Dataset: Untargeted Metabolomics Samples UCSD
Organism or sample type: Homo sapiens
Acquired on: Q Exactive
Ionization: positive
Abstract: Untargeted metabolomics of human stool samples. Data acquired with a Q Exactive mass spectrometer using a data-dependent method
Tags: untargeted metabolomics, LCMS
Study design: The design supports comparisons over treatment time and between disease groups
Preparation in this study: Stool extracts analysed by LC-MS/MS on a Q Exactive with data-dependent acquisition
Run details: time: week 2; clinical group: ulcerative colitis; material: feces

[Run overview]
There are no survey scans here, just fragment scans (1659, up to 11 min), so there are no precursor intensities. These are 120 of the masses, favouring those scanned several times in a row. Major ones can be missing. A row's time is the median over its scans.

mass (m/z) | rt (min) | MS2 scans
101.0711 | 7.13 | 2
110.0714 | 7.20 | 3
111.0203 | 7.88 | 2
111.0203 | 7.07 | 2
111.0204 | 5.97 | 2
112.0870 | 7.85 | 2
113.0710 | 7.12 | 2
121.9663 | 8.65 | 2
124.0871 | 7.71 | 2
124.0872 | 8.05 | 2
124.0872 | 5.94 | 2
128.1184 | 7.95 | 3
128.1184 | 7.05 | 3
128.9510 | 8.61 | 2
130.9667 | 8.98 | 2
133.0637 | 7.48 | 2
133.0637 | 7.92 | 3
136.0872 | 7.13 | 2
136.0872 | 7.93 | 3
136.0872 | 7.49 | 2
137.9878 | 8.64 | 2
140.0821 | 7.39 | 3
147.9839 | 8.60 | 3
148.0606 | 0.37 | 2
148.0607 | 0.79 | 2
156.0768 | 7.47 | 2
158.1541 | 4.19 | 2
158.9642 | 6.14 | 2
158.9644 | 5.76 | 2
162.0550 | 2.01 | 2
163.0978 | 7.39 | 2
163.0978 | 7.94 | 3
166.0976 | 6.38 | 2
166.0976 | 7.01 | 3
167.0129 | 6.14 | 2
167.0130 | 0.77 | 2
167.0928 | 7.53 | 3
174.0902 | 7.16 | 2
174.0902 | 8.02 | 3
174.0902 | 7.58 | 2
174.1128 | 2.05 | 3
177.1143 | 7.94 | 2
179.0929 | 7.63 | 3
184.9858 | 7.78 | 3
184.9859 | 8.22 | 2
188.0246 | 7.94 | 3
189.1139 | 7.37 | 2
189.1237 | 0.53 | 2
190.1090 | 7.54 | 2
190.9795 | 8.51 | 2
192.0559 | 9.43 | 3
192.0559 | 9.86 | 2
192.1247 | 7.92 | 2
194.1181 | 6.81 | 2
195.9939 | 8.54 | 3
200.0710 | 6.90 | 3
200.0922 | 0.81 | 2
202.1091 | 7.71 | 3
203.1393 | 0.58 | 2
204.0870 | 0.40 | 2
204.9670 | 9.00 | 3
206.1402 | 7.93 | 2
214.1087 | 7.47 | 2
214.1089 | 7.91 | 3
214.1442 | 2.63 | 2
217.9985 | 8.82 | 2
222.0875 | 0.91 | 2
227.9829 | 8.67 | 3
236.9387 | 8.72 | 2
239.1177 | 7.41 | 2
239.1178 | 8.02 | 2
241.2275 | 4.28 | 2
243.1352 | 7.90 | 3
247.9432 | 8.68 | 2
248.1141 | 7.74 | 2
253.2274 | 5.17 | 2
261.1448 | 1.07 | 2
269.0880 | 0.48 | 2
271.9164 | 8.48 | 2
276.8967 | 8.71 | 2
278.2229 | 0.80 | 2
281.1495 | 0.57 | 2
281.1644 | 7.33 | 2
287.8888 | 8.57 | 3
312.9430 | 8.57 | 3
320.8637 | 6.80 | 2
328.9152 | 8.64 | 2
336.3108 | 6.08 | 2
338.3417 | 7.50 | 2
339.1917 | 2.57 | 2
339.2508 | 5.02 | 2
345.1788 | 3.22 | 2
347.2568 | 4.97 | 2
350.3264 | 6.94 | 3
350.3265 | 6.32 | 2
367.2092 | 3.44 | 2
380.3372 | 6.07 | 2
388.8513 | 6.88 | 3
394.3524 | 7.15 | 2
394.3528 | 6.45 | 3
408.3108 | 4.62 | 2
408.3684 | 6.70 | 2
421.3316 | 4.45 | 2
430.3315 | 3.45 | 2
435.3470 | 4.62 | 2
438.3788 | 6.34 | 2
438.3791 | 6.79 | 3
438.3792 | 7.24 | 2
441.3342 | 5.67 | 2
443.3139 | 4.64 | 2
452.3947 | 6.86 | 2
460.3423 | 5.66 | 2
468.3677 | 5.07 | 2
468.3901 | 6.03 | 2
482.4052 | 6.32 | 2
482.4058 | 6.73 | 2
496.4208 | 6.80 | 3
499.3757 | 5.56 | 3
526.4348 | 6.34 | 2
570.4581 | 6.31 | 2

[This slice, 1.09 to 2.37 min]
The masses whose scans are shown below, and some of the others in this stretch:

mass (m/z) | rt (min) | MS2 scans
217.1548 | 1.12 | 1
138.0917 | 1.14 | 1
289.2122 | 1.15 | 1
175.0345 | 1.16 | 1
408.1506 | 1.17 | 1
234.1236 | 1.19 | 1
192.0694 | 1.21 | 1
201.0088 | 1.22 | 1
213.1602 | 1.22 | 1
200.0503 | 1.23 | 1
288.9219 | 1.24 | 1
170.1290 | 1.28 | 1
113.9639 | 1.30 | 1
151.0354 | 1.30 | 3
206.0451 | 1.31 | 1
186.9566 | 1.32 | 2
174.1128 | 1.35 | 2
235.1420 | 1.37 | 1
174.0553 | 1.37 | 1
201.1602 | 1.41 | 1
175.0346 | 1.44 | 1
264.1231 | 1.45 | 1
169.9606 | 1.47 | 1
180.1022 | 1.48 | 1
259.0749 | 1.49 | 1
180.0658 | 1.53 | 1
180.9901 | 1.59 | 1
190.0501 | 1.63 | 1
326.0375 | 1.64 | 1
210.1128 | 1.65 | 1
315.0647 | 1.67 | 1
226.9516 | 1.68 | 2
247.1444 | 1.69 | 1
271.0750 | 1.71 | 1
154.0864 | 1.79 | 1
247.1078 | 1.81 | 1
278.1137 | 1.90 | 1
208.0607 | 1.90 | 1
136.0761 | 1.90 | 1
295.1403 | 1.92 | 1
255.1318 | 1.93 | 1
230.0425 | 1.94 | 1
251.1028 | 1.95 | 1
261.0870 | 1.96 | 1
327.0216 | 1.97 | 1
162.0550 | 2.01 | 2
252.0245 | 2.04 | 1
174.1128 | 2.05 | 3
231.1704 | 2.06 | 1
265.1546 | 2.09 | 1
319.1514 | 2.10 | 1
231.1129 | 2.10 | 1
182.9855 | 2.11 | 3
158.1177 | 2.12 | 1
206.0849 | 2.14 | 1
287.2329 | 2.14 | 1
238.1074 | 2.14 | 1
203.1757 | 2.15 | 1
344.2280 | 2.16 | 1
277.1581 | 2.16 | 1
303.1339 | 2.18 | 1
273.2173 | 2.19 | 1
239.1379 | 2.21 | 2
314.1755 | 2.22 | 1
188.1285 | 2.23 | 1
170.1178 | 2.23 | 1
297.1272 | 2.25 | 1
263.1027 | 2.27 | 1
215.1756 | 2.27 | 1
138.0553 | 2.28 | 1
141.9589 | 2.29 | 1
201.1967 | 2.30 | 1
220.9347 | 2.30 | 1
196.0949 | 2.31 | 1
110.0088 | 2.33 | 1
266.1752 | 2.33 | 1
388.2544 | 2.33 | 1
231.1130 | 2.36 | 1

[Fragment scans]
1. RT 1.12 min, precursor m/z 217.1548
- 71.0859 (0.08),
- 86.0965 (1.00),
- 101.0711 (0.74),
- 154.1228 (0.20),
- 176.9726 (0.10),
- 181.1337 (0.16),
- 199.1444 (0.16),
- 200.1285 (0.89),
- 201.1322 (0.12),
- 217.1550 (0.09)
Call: Likely formula C10H20N2O3 ([M+H]+, ion C10H21N2O3+). Likely class: Carboxylic acids and derivatives.
Peak formulas, by exact mass:
217.1550 C10H21N2O3+ (precursor)
200.1285 C10H18NO3+ (NH3 lost)
199.1444 C10H19N2O2+ (H2O lost)
181.1337 C10H17N2O+ (2 H2O lost)
154.1228 C9H16NO+ (CH5NO2 lost)
101.0711 C4H9N2O+
86.0965 C5H12N+
71.0859 C5H11+
Structure candidates for C10H20N2O3 [M+H]+, most likely first:
CCCCCC(=O)NC(CCN)C(=O)O (in silico), p=0.21
none of these, p=0.79

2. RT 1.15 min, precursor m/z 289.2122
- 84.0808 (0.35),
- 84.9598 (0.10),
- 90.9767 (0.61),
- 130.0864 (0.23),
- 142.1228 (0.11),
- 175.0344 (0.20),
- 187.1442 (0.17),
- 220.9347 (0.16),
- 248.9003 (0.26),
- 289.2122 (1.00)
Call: The ion is C14H29N2O4+. This scan alone may not settle the call.

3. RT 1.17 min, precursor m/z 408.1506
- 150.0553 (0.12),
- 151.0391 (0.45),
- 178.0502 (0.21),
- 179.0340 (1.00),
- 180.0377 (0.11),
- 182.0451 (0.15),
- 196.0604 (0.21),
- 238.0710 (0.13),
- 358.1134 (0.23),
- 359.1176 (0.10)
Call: Likely formula C16H25NO11 ([M+H]+, ion C16H26NO11+). Likely class: Organooxygen compounds.
Peak formulas, by exact mass:
358.1134 C15H20NO9+
196.0604 C9H10NO4+
182.0451 C8H8NO4+
179.0340 C9H7O4+
178.0502 C9H8NO3+
151.0391 C8H7O3+
150.0553 C8H8NO2+
Structure candidates for C16H25NO11 [M+H]+, most likely first:
COC1(C(=O)O)CC(O)C(NC(C)=O)C(C(OC(C)=O)C(O)COC(C)=O)O1 (in silico), p=0.08
COC1(C(=O)O)CC(OC(C)=O)C(NC(C)=O)C(C(O)C(O)COC(C)=O)O1, p=0.04
none of these, p=0.88

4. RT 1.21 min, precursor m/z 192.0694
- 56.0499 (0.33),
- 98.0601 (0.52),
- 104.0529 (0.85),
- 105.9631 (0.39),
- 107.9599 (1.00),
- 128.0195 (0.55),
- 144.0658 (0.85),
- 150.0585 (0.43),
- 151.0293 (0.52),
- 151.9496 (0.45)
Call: The ion is C7H14NO3S+. Likely class: Carboxylic acids and derivatives.
Peak formulas, by exact mass:
150.0585 C5H12NO2S+ (C2H2O lost)
144.0658 C6H10NO3+ (CH4S lost)
104.0529 C4H10NS+ (C3H4O3 lost)
98.0601 C5H8NO+ (C2H6O2S lost)
56.0499 C3H6N+

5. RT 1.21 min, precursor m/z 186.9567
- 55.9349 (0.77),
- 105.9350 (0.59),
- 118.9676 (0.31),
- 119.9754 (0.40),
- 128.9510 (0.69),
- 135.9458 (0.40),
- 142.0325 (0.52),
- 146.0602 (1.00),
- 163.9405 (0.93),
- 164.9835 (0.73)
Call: Reads as inorganic or metal-containing ion.

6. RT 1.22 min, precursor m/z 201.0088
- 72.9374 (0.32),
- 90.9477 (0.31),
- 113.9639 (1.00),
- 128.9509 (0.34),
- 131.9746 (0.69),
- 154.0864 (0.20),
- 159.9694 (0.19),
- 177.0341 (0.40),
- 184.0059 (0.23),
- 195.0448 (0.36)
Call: Reads as iron adduct ion (FeC7H10N2Na+).

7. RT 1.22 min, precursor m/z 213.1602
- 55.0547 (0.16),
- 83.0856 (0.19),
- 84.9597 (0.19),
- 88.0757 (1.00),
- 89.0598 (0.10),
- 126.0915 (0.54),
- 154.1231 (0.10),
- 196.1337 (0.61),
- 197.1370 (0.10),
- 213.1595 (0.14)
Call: Ion formula probably C11H21N2O2+.
Peak formulas, by exact mass:
213.1595 C11H21N2O2+ (precursor)
196.1337 C11H18NO2+ (NH3 lost)
154.1231 C9H16NO+ (C2H5NO lost)
126.0915 C7H12NO+ (C4H9NO lost)
88.0757 C4H10NO+
83.0856 C6H11+
55.0547 C4H7+

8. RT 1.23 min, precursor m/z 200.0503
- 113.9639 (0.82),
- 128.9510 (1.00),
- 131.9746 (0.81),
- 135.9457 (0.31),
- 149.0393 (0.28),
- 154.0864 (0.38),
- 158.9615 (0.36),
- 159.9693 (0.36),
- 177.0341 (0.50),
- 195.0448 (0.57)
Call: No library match. No formula scored well.

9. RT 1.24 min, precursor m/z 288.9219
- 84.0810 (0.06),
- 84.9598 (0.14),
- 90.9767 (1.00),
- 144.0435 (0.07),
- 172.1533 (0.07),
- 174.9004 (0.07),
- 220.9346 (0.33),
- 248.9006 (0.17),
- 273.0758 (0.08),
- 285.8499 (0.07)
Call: Reads as inorganic or metal-containing ion.

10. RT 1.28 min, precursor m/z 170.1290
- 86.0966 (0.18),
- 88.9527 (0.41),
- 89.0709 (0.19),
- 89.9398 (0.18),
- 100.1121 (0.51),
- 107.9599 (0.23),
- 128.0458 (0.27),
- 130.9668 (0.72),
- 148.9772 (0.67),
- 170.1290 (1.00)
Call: Ion formula probably C8H16N3O+. This spectrum alone may not be enough to confirm it. Much of the strong signal is not assigned to this ion.

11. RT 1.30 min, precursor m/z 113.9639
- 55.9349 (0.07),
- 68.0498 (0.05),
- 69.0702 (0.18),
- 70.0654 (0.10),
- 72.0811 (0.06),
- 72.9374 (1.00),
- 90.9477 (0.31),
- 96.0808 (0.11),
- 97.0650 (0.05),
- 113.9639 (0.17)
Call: Reads as iron adduct ion (FeC2H4NO+).

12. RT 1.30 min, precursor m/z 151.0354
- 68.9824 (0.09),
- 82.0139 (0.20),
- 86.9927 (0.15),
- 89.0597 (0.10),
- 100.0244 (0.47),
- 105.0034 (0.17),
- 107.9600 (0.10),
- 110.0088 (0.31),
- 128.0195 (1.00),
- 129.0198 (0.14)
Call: Reads as magnesium adduct ion (MgC5H7N2O2+).

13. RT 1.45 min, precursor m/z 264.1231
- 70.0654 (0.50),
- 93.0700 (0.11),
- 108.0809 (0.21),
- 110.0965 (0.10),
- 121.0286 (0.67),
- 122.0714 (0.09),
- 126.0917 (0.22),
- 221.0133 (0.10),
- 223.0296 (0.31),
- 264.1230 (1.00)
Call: Likely formula C14H17NO4 ([M+H]+, ion C14H18NO4+).
Peak formulas, by exact mass:
264.1230 C14H18NO4+ (precursor)
126.0917 C7H12NO+
121.0286 C7H5O2+
110.0965 C7H12N+
108.0809 C7H10N+
93.0700 C7H9+
70.0654 C4H8N+

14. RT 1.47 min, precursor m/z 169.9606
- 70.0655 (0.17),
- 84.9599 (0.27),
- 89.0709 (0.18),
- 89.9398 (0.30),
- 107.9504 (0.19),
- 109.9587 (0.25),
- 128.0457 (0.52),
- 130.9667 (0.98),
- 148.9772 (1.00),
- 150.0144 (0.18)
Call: Reads as inorganic or metal-containing ion.

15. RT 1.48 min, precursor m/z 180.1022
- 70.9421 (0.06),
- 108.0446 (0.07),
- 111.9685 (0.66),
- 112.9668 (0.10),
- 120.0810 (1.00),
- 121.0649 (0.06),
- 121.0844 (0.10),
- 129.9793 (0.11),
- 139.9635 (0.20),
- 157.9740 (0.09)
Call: C10H13NO2, seen as [M+H]+; assigned to Methyl l-phenylalaninate, COC(=O)C(N)Cc1ccccc1. Much of the strong signal is not assigned to this ion.

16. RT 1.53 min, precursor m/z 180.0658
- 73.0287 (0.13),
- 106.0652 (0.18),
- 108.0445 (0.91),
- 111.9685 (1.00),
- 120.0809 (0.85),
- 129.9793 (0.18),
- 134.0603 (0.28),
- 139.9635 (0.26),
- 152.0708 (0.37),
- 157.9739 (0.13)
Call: The ion is C9H10NO3+.
Peak formulas, by exact mass:
152.0708 C8H10NO2+ (CO lost)
134.0603 C8H8NO+ (CH2O2 lost)
108.0445 C6H6NO+ (C3H4O2 lost)
106.0652 C7H8N+ (C2H2O3 lost)
73.0287 C3H5O2+
Structure candidates, most likely first:
2-[2-formyl-5-(hydroxymethyl)pyrrol-1-yl]propanoic acid, CC(C(=O)O)n1c(C=O)ccc1CO as [M+H-H2O]+ (in silico), p=0.12
CC1C(=O)OCc2ccc(C=O)n21 as [M+H]+, p=0.08
none of these, p=0.80

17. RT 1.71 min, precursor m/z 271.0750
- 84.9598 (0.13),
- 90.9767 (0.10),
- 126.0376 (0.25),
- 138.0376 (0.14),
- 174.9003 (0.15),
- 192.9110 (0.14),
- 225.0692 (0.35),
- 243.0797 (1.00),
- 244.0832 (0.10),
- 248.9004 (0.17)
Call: Ion formula probably C11H15N2O4S+.
Peak formulas, by exact mass:
243.0797 C10H15N2O3S+ (CO lost)
225.0692 C10H13N2O2S+ (CH2O2 lost)
138.0376 C7H8NS+
126.0376 C6H8NS+

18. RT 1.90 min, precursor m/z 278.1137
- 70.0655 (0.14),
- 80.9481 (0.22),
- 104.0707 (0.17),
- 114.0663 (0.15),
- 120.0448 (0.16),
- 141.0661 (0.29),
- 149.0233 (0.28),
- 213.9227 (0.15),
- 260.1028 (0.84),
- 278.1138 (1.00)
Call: Likely formula C13H15N3O4 ([M+H]+, ion C13H16N3O4+).
Peak formulas, by exact mass:
278.1138 C13H16N3O4+ (precursor)
260.1028 C13H14N3O3+ (H2O lost)
149.0233 C8H5O3+
141.0661 C6H9N2O2+
120.0448 C7H6NO+
114.0663 C4H8N3O+
104.0707 C4H10NO2+
70.0655 C4H8N+

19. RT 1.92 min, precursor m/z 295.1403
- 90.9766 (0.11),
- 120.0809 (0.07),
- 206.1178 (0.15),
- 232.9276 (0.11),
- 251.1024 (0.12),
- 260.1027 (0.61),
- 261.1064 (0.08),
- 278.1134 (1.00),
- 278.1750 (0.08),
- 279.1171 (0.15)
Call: Elutes with scan 18, and the two masses fit one molecule, C13H15N3O4, as [M+H]+ there and [M+NH4]+ here. That would make the ion C13H19N4O4+.
Peak formulas, by exact mass:
278.1134 C13H16N3O4+ (NH3 lost)
260.1027 C13H14N3O3+ (H2O + NH3 lost)
251.1024 C12H15N2O4+ (CH4N2 lost)
206.1178 C12H16NO2+ (CH3N3O2 lost)
120.0809 C8H10N+

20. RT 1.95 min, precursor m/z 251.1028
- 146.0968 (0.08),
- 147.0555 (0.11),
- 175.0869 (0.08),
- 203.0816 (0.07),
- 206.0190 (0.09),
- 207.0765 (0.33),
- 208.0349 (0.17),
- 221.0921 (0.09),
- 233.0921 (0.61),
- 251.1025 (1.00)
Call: Ion formula probably C12H15N2O4+.
Peak formulas, by exact mass:
251.1025 C12H15N2O4+ (precursor)
233.0921 C12H13N2O3+ (H2O lost)
221.0921 C11H13N2O3+ (CH2O lost)
207.0765 C10H11N2O3+ (C2H4O lost)
203.0816 C11H11N2O2+ (CH4O2 lost)
175.0869 C10H11N2O+ (C2H4O3 lost)
147.0555 C8H7N2O+
146.0968 C10H12N+
Structure candidates for C12H14N2O4 [M+H]+, most likely first:
2-(2-hydroxyethyl)-7,8-dimethoxyphthalazin-1(2H)-one, COc1ccc2cnn(CCO)c(=O)c2c1OC, p=0.21
none of these, p=0.79

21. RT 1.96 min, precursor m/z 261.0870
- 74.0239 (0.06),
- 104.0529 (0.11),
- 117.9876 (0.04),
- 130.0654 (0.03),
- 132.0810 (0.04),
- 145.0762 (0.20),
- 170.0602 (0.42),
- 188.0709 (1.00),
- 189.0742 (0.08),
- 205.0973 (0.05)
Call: [M+H]+ of C13H12N2O4, probably O=C(O)C1Cc2c([nH]c3ccccc23)C(C(=O)O)N1.
Peak formulas, by exact mass:
205.0973 C11H13N2O2+ (C2O2 lost)
188.0709 C11H10NO2+ (C2H3NO2 lost)
170.0602 C11H8NO+ (C2H5NO3 lost)
145.0762 C9H9N2+
132.0810 C9H10N+
74.0239 C2H4NO2+
Structure candidates for C13H12N2O4 [M+H]+, most likely first:
O=C(O)C1Cc2c([nH]c3ccccc23)C(C(=O)O)N1, p=0.71
none of these, p=0.29

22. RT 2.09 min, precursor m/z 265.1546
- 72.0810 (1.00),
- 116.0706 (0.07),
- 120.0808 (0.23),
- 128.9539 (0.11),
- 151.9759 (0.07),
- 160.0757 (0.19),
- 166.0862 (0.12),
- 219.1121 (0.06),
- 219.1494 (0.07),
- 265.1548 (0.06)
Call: [M+H]+ of C14H20N2O3; a weak lead is Valylphenylalanine, CC(C)C(N)C(=O)NC(Cc1ccccc1)C(=O)O or something close to it. Likely class: Carboxylic acids and derivatives.
Peak formulas, by exact mass:
265.1548 C14H21N2O3+ (precursor)
219.1494 C13H19N2O+ (CH2O2 lost)
166.0862 C9H12NO2+ (C5H9NO lost)
160.0757 C10H10NO+
120.0808 C8H10N+
116.0706 C5H10NO2+
72.0810 C4H10N+
Structure candidates for C14H20N2O3 [M+H]+, most likely first:
Valylphenylalanine, CC(C)C(N)C(=O)NC(Cc1ccccc1)C(=O)O, p=0.43
none of these, p=0.57

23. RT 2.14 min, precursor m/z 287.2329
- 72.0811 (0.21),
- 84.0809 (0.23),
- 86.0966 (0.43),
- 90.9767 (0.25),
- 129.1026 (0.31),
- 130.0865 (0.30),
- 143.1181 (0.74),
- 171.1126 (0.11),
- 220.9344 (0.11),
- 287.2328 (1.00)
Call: Likely formula C15H30N2O3 ([M+H]+, ion C15H31N2O3+).
Peak formulas, by exact mass:
287.2328 C15H31N2O3+ (precursor)
171.1126 C8H15N2O2+
143.1181 C7H15N2O+
130.0865 C6H12NO2+
129.1026 C6H13N2O+
86.0966 C5H12N+
84.0809 C5H10N+
72.0811 C4H10N+

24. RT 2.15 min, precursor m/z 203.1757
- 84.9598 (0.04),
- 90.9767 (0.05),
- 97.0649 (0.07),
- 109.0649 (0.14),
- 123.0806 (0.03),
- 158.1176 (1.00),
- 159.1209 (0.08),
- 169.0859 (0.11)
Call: Ion formula probably C10H23N2O2+.
Peak formulas, by exact mass:
158.1176 C8H16NO2+ (C2H7N lost)
109.0649 C7H9O+
97.0649 C6H9O+

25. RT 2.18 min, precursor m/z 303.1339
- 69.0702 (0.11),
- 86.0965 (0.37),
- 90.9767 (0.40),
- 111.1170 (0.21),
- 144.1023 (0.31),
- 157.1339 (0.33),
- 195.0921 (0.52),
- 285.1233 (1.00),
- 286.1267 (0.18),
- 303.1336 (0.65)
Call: [M+H]+ of C16H18N2O4; best candidate, uncertain: Aspergillspin B, OCC(O)C(O)CC(O)c1nccc2c1[nH]c1ccccc12.
Peak formulas, by exact mass:
303.1336 C16H19N2O4+ (precursor)
285.1233 C16H17N2O3+ (H2O lost)
195.0921 C13H11N2+
144.1023 C7H14NO2+
111.1170 C8H15+
86.0965 C5H12N+
69.0702 C5H9+
Structure candidates for C16H18N2O4 [M+H]+, most likely first:
Aspergillspin B, OCC(O)C(O)CC(O)c1nccc2c1[nH]c1ccccc12, p=0.60
none of these, p=0.40

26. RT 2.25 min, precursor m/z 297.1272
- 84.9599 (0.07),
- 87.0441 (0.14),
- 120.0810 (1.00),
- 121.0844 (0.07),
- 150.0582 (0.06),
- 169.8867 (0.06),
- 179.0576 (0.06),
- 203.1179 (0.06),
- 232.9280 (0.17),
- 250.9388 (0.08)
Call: [M+H]+ of C14H20N2O3S; probably H-Phe-Met-OH, CSCCC(NC(=O)C(N)Cc1ccccc1)C(=O)O or a near isomer. Likely class: Carboxylic acids and derivatives.
Peak formulas, by exact mass:
203.1179 C12H15N2O+ (C2H6O2S lost)
150.0582 C5H12NO2S+
120.0810 C8H10N+
87.0441 C4H7O2+

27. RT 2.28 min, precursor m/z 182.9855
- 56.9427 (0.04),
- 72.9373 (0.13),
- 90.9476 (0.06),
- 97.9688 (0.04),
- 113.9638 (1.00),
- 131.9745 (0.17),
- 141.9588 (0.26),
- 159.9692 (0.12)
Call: Reads as inorganic or metal-containing ion.

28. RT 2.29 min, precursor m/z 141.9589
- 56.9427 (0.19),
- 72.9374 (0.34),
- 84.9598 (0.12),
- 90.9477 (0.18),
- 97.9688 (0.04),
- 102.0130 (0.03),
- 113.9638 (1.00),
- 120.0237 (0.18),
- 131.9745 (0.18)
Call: Reads as inorganic or metal-containing ion.

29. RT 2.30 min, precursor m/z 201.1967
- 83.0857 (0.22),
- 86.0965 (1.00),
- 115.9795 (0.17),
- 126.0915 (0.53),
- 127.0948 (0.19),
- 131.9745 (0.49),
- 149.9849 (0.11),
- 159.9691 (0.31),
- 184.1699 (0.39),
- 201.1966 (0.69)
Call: Likely formula C11H24N2O ([M+H]+, ion C11H25N2O+).

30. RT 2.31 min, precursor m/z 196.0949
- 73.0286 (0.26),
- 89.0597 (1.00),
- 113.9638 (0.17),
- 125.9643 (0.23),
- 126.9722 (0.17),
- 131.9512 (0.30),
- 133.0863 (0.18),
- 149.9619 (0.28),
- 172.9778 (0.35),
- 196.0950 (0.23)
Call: Ion formula probably C8H15NNaO3+. Another ion of the same compound would help confirm this. Much of the strong signal is not assigned to this ion.

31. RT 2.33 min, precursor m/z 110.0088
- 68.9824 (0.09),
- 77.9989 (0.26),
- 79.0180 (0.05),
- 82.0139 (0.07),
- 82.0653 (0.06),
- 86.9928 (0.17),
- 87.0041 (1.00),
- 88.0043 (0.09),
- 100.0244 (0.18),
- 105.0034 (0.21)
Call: Reads as magnesium adduct ion (MgC3H4NO2+).

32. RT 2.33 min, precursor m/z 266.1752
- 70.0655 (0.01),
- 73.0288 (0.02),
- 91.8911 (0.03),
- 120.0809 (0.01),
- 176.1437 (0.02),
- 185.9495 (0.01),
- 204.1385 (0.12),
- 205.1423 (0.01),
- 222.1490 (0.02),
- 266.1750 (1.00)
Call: Likely formula C15H23NO3 ([M+H]+, ion C15H24NO3+).
Peak formulas, by exact mass:
266.1750 C15H24NO3+ (precursor)
222.1490 C13H20NO2+ (C2H4O lost)
204.1385 C13H18NO+ (C2H6O2 lost)
176.1437 C12H18N+ (C3H6O3 lost)
120.0809 C8H10N+
73.0288 C3H5O2+
70.0655 C4H8N+

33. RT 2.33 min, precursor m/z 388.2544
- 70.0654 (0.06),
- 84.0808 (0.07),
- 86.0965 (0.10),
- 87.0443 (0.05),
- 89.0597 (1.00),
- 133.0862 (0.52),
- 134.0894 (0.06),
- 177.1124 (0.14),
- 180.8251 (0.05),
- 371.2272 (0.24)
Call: [M+NH4]+ of C16H34O9, probably Octaethylene glycol, OCCOCCOCCOCCOCCOCCOCCOCCO.
Peak formulas, by exact mass:
371.2272 C16H35O9+ (NH3 lost)
177.1124 C8H17O4+ from *CCOCCOCCOCCO
133.0862 C6H13O3+ from *CCOCCOCCO
89.0597 C4H9O2+ from *CCOCCO
87.0443 C4H7O2+
Structure candidates for C16H34O9 [M+NH4]+, most likely first:
Octaethylene glycol, OCCOCCOCCOCCOCCOCCOCCOCCO, p=0.89
none of these, p=0.11

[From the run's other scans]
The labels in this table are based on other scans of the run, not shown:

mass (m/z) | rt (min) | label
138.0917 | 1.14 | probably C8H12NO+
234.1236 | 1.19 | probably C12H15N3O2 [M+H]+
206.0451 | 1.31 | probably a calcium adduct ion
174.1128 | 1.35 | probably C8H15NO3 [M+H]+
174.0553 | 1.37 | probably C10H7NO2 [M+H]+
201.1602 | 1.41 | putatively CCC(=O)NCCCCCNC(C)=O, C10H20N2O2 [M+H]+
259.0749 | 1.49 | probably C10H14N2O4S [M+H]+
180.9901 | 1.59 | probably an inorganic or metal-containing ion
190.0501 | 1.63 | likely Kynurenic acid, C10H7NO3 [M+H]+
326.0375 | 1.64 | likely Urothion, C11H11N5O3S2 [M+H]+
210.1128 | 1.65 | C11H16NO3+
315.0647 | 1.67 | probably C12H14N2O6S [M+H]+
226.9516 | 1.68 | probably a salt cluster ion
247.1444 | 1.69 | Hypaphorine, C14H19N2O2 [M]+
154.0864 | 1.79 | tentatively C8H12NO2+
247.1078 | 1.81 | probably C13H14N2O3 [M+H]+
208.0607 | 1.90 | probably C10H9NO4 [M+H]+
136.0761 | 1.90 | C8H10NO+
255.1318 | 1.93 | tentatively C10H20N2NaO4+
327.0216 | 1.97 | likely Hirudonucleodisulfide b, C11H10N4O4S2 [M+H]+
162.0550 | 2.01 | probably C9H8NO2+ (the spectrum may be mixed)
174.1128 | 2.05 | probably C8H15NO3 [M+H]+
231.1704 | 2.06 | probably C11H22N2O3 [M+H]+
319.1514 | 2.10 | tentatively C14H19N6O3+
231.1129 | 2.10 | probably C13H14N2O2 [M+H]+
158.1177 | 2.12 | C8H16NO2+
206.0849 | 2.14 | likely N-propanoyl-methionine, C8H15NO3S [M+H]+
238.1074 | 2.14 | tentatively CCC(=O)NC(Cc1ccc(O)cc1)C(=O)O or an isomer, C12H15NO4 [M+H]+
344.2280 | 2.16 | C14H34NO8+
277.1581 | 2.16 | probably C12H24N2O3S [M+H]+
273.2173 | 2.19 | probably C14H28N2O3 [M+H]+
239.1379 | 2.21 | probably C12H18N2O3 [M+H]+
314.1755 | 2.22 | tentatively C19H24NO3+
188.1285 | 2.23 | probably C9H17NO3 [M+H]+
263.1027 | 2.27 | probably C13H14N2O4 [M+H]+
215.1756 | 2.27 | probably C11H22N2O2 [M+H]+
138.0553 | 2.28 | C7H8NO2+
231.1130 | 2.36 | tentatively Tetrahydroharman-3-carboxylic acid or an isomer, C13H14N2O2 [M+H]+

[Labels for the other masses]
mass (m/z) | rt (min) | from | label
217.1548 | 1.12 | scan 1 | probably C10H20N2O3 [M+H]+
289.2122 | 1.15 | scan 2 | probably C14H29N2O4+
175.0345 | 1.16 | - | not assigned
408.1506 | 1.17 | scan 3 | probably C16H25NO11 [M+H]+
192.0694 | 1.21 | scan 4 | C7H14NO3S+
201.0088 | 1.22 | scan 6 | probably an iron adduct ion
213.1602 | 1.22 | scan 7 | tentatively C11H21N2O2+
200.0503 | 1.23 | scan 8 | not assigned
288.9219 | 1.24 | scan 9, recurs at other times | probably an inorganic or metal-containing ion (perhaps background, or a peak's tail)
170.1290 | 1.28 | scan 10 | tentatively C8H16N3O+ (the spectrum may be mixed)
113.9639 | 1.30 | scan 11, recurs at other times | probably an iron adduct ion (perhaps background, or a peak's tail)
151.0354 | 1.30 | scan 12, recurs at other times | probably a magnesium adduct ion (perhaps background, or a peak's tail)
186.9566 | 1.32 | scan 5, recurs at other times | probably an inorganic or metal-containing ion (perhaps background, or a peak's tail)
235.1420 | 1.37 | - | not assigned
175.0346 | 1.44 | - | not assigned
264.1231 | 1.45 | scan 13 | probably C14H17NO4 [M+H]+
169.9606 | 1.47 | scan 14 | probably an inorganic or metal-containing ion
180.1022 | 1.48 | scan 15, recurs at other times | likely Methyl l-phenylalaninate, C10H13NO2 [M+H]+ (the spectrum may be mixed) (perhaps background, or a peak's tail)
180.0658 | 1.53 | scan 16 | C9H10NO3+
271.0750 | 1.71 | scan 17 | tentatively C11H15N2O4S+
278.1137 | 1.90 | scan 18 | probably C13H15N3O4 [M+H]+
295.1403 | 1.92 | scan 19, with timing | probably [M+NH4]+ of the molecule that gives 278.1137 (C13H15N3O4)
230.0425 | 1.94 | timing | probably [M+Na]+ of the molecule that gives 208.0607 (C10H9NO4)
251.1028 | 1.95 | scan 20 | tentatively C12H15N2O4+
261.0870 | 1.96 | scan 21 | likely O=C(O)C1Cc2c([nH]c3ccccc23)C(C(=O)O)N1, C13H12N2O4 [M+H]+
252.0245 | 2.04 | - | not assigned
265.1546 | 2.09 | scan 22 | tentatively Valylphenylalanine or an isomer, C14H20N2O3 [M+H]+
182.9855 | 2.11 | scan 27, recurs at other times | probably an inorganic or metal-containing ion (perhaps background, or a peak's tail)
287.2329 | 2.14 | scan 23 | probably C15H30N2O3 [M+H]+
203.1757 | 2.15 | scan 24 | tentatively C10H23N2O2+
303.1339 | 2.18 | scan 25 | tentatively Aspergillspin B, C16H18N2O4 [M+H]+
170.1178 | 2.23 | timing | probably [M+H-H2O]+ of the molecule that gives 188.1285 (C9H17NO3)
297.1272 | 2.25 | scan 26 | likely H-Phe-Met-OH or an isomer, C14H20N2O3S [M+H]+
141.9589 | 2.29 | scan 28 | probably an inorganic or metal-containing ion
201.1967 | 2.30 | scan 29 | probably C11H24N2O [M+H]+
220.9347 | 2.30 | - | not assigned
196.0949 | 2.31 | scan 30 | tentatively C8H15NNaO3+ (the spectrum may be mixed)
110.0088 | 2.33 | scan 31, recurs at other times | probably a magnesium adduct ion (perhaps background, or a peak's tail)
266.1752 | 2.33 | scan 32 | probably C15H23NO3 [M+H]+
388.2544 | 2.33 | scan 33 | likely Octaethylene glycol, C16H34O9 [M+NH4]+, usually a lab contaminant

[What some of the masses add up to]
- At 1.90 min, 2 masses probably come from one molecule, C13H15N3O4: 278.1137 [M+H]+ and 295.1403 [M+NH4]+.
- At 1.90 min, 2 masses probably come from one molecule, C10H9NO4: 208.0607 [M+H]+ and 230.0425 [M+Na]+.
- At 2.23 min, 2 masses probably come from one molecule, C9H17NO3: 188.1285 [M+H]+ and 170.1178 [M+H-H2O]+.